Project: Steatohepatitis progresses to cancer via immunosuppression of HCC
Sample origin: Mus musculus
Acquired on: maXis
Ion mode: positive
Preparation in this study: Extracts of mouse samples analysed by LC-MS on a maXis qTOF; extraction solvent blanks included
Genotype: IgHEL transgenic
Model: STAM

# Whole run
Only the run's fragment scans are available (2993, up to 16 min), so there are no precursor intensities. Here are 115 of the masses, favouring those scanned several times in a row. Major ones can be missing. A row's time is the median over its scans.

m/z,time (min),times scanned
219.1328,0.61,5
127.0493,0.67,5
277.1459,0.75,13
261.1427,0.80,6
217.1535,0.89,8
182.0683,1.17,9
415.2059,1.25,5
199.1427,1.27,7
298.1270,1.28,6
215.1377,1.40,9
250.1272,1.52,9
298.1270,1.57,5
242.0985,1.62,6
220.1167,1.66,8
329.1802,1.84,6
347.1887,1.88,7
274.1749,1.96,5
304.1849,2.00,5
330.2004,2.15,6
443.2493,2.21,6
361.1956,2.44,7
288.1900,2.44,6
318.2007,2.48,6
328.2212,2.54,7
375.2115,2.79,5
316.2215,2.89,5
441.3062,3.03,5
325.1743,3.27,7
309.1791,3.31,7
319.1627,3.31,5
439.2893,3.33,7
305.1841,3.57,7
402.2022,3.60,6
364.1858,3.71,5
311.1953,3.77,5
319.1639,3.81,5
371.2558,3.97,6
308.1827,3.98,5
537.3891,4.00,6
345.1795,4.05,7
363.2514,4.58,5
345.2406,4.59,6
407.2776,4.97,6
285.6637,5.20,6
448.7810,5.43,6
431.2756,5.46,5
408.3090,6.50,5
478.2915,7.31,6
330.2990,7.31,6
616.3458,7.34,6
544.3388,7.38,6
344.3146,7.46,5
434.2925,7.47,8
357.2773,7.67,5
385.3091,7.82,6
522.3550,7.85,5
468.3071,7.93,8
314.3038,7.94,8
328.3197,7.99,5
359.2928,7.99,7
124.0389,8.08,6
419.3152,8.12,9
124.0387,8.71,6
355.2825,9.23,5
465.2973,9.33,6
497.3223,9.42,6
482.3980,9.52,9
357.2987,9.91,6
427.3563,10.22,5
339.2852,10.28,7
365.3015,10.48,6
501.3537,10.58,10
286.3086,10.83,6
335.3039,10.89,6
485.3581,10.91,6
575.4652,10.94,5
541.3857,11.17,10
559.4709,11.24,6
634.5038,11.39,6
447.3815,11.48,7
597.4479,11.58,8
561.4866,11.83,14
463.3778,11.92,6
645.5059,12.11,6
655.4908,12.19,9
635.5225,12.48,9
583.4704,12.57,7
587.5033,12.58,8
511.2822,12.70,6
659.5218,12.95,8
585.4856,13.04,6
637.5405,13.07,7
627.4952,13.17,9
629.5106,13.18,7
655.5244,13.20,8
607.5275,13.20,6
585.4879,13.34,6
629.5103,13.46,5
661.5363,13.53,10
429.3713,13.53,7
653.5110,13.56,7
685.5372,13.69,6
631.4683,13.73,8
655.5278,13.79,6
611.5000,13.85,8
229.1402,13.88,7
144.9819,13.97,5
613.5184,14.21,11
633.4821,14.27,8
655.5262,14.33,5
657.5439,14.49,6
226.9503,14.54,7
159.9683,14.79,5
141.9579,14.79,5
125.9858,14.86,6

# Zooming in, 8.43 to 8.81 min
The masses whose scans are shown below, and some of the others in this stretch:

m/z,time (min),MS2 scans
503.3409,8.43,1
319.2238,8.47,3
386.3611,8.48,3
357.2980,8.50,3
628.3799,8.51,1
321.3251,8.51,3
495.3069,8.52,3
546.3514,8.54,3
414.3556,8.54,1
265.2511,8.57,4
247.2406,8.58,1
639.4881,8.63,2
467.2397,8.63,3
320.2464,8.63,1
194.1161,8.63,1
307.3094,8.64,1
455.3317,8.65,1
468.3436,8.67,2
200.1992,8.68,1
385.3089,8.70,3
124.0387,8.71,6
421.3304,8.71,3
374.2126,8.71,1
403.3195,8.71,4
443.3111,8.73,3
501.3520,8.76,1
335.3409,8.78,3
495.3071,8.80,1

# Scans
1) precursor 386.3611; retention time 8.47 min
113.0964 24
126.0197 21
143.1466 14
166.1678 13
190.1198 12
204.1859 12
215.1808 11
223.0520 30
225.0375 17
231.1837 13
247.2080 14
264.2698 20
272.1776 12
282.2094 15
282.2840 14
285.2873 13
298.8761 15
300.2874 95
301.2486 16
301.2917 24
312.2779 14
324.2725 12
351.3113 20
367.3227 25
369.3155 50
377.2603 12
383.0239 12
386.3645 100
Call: Ion formula probably C23H48NO3+. Much of the strong signal is not assigned to this ion.

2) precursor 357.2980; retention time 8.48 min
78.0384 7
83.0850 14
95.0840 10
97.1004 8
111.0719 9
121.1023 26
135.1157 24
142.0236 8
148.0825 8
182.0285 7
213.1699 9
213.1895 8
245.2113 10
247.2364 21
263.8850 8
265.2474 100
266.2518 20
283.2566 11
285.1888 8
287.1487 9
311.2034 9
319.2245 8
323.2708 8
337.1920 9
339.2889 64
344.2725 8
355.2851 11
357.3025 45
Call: Ion formula C21H41O4+; adduct and structure open.

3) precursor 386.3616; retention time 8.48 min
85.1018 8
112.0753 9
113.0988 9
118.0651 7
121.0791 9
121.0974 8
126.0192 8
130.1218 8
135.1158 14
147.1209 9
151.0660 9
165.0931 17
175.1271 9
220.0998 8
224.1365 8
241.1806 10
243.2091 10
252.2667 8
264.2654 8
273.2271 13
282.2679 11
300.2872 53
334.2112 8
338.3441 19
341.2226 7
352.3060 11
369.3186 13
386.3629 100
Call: Ion formula probably C23H48NO3+.

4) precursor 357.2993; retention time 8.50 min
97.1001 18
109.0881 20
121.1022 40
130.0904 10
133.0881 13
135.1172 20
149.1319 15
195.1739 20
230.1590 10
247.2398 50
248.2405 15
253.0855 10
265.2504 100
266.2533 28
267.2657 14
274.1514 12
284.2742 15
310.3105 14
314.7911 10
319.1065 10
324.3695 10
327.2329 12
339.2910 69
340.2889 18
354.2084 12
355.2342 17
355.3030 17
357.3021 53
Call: Fragments with one fitting formula: 149.1319 C11H17+, 135.1172 C10H15+, 97.1001 C7H13+. No confident formula. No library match.

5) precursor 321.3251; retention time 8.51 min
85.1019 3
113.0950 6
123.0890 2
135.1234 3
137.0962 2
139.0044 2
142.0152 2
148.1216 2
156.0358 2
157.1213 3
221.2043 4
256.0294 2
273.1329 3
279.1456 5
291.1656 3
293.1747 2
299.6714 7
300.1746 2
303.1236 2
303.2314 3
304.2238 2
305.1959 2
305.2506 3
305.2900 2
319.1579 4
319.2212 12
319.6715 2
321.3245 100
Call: Fragments with one fitting formula: 85.1019 C6H13+. No confident formula. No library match.

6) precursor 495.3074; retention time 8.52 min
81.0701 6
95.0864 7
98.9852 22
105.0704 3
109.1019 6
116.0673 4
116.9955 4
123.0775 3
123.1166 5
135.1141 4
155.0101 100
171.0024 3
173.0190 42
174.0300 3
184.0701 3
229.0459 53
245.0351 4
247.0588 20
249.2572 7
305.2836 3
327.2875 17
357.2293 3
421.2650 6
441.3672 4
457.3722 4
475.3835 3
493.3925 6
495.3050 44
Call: Likely the lipid LPG O-18:2 (C24H47O8P, [M+H]+). Estimated probability 0.73.
Peak formulas, by exact mass: 81.0701 C6H9+ | 95.0864 C7H11+ | 109.1019 C8H13+ | 123.1166 C9H15+ | 155.0101 C3H8O5P+ | 173.0190 C3H10O6P+ | 229.0459 C6H14O7P+ | 249.2572 C18H33+ | 327.2875 C20H39O3+ (C4H9O5P lost) | 495.3050 C24H48O8P+ precursor

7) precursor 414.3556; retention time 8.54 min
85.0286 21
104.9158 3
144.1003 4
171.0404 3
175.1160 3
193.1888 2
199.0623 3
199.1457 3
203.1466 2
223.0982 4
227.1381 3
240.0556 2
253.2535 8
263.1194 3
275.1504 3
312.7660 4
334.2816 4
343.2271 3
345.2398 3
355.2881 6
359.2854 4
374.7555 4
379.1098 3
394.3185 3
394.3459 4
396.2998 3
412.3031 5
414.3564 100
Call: Ion formula probably C24H48NO4+.

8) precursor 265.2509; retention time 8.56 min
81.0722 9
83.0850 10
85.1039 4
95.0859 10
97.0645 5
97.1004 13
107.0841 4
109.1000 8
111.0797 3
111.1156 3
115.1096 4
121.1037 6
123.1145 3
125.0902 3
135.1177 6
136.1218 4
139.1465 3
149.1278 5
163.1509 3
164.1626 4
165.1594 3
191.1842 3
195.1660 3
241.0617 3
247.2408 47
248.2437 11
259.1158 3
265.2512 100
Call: Likely the lipid FA 18:1 (C18H34O2, [M+H-H2O]+). Estimated probability 0.75.
Peak formulas, by exact mass: 83.0850 C6H11+ (C12H22O lost) | 95.0859 C7H11+ (C11H22O lost) | 97.0645 C6H9O+ (C12H24 lost) | 97.1004 C7H13+ (C11H20O lost) | 107.0841 C8H11+ (C10H22O lost) | 109.1000 C8H13+ (C10H20O lost) | 111.0797 C7H11O+ (C11H22 lost) | 111.1156 C8H15+ (C10H18O lost) | 139.1465 C10H19+ (C8H14O lost) | 247.2408 C18H31+ (H2O lost) | 265.2512 C18H33O+ precursor

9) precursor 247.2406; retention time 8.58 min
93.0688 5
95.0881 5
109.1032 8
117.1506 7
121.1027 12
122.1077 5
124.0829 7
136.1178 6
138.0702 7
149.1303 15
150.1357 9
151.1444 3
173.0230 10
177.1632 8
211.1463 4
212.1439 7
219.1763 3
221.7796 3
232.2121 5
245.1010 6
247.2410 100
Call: Ion formula probably C18H31+.

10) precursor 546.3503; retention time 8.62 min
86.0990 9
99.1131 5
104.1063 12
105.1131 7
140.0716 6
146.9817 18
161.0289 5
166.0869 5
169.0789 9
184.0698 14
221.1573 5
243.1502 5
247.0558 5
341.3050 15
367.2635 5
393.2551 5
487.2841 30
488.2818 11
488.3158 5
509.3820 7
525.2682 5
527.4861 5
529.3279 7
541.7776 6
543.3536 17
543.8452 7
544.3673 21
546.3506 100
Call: Ion formula C26H54NNaO7P+; adduct and structure open.

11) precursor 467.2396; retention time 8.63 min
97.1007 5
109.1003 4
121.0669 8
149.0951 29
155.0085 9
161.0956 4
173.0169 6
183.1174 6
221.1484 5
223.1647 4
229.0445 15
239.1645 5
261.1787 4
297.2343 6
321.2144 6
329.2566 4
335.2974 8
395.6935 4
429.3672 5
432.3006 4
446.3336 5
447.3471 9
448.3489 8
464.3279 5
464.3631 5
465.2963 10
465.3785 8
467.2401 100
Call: Ion formula probably C26H36NaO6+.

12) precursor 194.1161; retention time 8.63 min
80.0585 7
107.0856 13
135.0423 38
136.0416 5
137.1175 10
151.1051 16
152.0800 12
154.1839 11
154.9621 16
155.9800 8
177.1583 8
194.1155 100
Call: Ion formula C11H16NO2+; adduct and structure open. A better scan would help confirm this.

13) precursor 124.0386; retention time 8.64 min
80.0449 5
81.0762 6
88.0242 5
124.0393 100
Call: Ion formula probably C6H6NO2+.

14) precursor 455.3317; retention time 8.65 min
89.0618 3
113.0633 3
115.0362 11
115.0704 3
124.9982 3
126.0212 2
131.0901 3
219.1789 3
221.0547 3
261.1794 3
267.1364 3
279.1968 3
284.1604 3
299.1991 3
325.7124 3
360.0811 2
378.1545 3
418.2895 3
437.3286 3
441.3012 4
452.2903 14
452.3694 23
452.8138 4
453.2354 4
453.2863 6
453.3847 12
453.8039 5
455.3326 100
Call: No confident formula. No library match.

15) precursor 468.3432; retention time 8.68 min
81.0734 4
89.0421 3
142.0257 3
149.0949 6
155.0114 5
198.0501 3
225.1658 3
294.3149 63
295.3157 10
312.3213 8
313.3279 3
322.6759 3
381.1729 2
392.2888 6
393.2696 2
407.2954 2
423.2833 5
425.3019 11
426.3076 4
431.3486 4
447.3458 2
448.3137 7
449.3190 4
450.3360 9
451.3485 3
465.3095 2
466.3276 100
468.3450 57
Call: Ion formula C23H51NO6P+; adduct and structure open.

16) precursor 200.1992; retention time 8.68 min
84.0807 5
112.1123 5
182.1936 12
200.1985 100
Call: Likely formula C12H25NO ([M+H]+, ion C12H26NO+).

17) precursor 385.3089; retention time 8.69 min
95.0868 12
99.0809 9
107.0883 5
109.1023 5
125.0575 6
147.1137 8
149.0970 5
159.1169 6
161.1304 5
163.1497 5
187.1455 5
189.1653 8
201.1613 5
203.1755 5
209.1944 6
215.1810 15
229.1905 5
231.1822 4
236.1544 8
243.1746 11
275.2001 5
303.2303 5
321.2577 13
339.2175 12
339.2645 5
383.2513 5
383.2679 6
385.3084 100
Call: Ion formula probably C26H41O2+. Possibly formed in the source.

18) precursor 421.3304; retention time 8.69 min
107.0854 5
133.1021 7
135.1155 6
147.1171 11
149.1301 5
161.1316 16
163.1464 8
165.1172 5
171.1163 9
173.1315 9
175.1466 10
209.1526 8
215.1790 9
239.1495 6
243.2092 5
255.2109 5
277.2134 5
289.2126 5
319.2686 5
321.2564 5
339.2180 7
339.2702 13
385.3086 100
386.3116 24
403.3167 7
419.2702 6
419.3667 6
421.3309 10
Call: [M+H]+ of C26H44O4; a weak lead is CCOC(=O)CCC(C)C1CCC2C3CCC4CC(O)CCC4(C)C3CC(O)C12C or something close to it. Estimated probability 0.64. Class: Steroids and steroid derivatives.
Peak formulas, by exact mass: 107.0854 C8H11+ | 135.1155 C10H15+ | 147.1171 C11H15+ | 161.1316 C12H17+ | 163.1464 C12H19+ | 171.1163 C13H15+ | 173.1315 C13H17+ | 175.1466 C13H19+ | 209.1526 C13H21O2+ | 215.1790 C16H23+ | 243.2092 C18H27+ (C8H18O4 lost) | 277.2134 C18H29O2+ (C8H16O2 lost) | 289.2126 C19H29O2+ (C7H16O2 lost) | 321.2564 C24H33+ | 385.3086 C26H41O2+ (2 H2O lost) | 403.3167 C26H43O3+ (H2O lost) | 421.3309 C26H45O4+ precursor
Structure candidates for C26H44O4 [M+H]+, most likely first: CCOC(=O)CCC(C)C1CCC2C3CCC4CC(O)CCC4(C)C3CC(O)C12C 19% | CCOC(=O)CCC(C)C1CCC2C3CC(O)C4CC(O)CCC4(C)C3CCC12C 6% | CCOC(=O)CCC(C)C1CCC2C3C(O)CC4CC(O)CCC4(C)C3CCC12C 5% | other 70%

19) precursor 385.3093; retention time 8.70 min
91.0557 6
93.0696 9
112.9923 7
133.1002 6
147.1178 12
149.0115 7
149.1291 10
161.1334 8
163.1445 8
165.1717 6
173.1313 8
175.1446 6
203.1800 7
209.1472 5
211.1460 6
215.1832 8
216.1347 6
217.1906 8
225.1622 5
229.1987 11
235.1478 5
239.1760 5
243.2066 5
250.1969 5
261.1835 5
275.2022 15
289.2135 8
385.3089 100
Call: Ion formula probably C26H41O2+. Possibly formed in the source.

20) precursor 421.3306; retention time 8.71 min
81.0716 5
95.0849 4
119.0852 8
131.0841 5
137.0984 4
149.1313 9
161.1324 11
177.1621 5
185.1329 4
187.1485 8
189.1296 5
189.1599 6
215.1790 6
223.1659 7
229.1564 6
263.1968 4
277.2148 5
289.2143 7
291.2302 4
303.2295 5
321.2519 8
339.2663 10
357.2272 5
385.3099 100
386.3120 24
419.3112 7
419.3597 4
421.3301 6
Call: Tentatively CCOC(=O)CCC(C)C1CCC2C3CCC4CC(O)CCC4(C)C3CC(O)C12C (C26H44O4, [M+H]+). Estimated probability 0.50. Class: Steroids and steroid derivatives.
Peak formulas, by exact mass: 95.0849 C7H11+ | 119.0852 C9H11+ | 131.0841 C10H11+ | 149.1313 C11H17+ | 161.1324 C12H17+ | 177.1621 C13H21+ | 185.1329 C14H17+ | 187.1485 C14H19+ | 215.1790 C16H23+ | 229.1564 C16H21O+ | 277.2148 C18H29O2+ (C8H16O2 lost) | 289.2143 C19H29O2+ (C7H16O2 lost) | 291.2302 C19H31O2+ (C7H14O2 lost) | 303.2295 C20H31O2+ (C6H14O2 lost) | 339.2663 C24H35O+ | 385.3099 C26H41O2+ (2 H2O lost) | 421.3301 C26H45O4+ precursor
Structure candidates for C26H44O4 [M+H]+, most likely first: CCOC(=O)CCC(C)C1CCC2C3CCC4CC(O)CCC4(C)C3CC(O)C12C 50% | CCOC(=O)CCC(C)C1CCC2C3C(O)CC4CC(O)CCC4(C)C3CCC12C 12% | CCOC(=O)CCC(C)C1CCC2C3CC(O)C4CC(O)CCC4(C)C3CCC12C 10% | Obeticholic acid, CCC1C(O)C2C3CCC(C(C)CCC(=O)O)C3(C)CCC2C2(C)CCC(O)CC12 3% | other 25%

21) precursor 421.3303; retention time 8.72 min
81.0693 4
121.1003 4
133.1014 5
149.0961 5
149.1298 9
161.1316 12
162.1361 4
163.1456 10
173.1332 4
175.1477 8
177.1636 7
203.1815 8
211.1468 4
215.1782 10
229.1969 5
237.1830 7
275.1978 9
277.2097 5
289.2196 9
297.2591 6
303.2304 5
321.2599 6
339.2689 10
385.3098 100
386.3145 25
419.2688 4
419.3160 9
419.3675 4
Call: [M+H]+ of C26H44O4; a weak lead is CCOC(=O)CCC(C)C1CCC2C3CCC4CC(O)CCC4(C)C3CC(O)C12C or something close to it. Estimated probability 0.63. Class: Steroids and steroid derivatives.
Peak formulas, by exact mass: 81.0693 C6H9+ | 133.1014 C10H13+ | 149.0961 C10H13O+ | 161.1316 C12H17+ | 175.1477 C13H19+ | 177.1636 C13H21+ | 215.1782 C16H23+ | 237.1830 C15H25O2+ (C11H20O2 lost) | 275.1978 C18H27O2+ (C8H18O2 lost) | 303.2304 C20H31O2+ (C6H14O2 lost) | 339.2689 C24H35O+ | 385.3098 C26H41O2+ (2 H2O lost)
Structure candidates for C26H44O4 [M+H]+, most likely first: CCOC(=O)CCC(C)C1CCC2C3CCC4CC(O)CCC4(C)C3CC(O)C12C 19% | CCOC(=O)CCC(C)C1CCC2C3CC(O)C4CC(O)CCC4(C)C3CCC12C 6% | CCOC(=O)CCC(C)C1CCC2C3C(O)CC4CC(O)CCC4(C)C3CCC12C 5% | other 70%

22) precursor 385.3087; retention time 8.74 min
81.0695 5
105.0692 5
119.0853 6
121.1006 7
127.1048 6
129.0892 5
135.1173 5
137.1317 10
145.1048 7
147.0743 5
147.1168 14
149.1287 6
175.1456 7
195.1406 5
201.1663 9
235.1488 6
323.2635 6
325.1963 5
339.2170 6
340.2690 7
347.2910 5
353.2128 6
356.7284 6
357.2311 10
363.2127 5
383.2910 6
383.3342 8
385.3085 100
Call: Ion formula probably C26H41O2+. Possibly formed in the source.

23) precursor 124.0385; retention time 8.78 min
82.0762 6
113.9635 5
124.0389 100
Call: Ion formula C6H6NO2+; adduct and structure open. A better scan would help confirm this.

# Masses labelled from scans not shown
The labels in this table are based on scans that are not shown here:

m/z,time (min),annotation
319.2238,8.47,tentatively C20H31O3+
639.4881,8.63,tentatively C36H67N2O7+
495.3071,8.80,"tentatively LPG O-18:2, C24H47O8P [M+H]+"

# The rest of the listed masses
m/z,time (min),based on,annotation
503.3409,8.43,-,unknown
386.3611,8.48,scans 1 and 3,tentatively C23H48NO3+ (the spectrum may be mixed)
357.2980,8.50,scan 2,probably C21H41O4+
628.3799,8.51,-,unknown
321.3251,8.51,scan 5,unknown
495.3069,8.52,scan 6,"likely LPG O-18:2, C24H47O8P [M+H]+"
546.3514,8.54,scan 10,probably C26H54NNaO7P+
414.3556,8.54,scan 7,tentatively C24H48NO4+
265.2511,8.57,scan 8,"likely FA 18:1, C18H34O2 [M+H-H2O]+"
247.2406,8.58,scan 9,tentatively C18H31+
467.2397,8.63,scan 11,tentatively C26H36NaO6+
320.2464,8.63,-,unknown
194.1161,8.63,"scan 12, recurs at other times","probably C11H16NO2+ (perhaps background, or a peak's tail)"
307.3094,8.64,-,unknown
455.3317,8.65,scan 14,unknown
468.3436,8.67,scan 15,probably C23H51NO6P+
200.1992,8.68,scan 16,probably C12H25NO [M+H]+
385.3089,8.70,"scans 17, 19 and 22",tentatively C26H41O2+
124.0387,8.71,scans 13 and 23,tentatively C6H6NO2+
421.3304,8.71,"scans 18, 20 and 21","tentatively CCOC(=O)CCC(C)C1CCC2C3CCC4CC(O)CCC4(C)C3CC(O)C12C or an isomer, C26H44O4 [M+H]+"
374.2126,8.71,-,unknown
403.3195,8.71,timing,probably [M+H-H2O]+ of the molecule that gives 421.3304 (C26H44O4)
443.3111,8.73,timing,probably [M+Na]+ of the molecule that gives 421.3304 (C26H44O4)
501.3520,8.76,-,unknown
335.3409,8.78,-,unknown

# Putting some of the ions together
- At 8.71 min, 3 masses probably come from one molecule, tentatively CCOC(=O)CCC(C)C1CCC2C3CCC4CC(O)CCC4(C)C3CC(O)C12C or an isomer (C26H44O4): 421.3304 [M+H]+, 443.3111 [M+Na]+ and 403.3195 [M+H-H2O]+.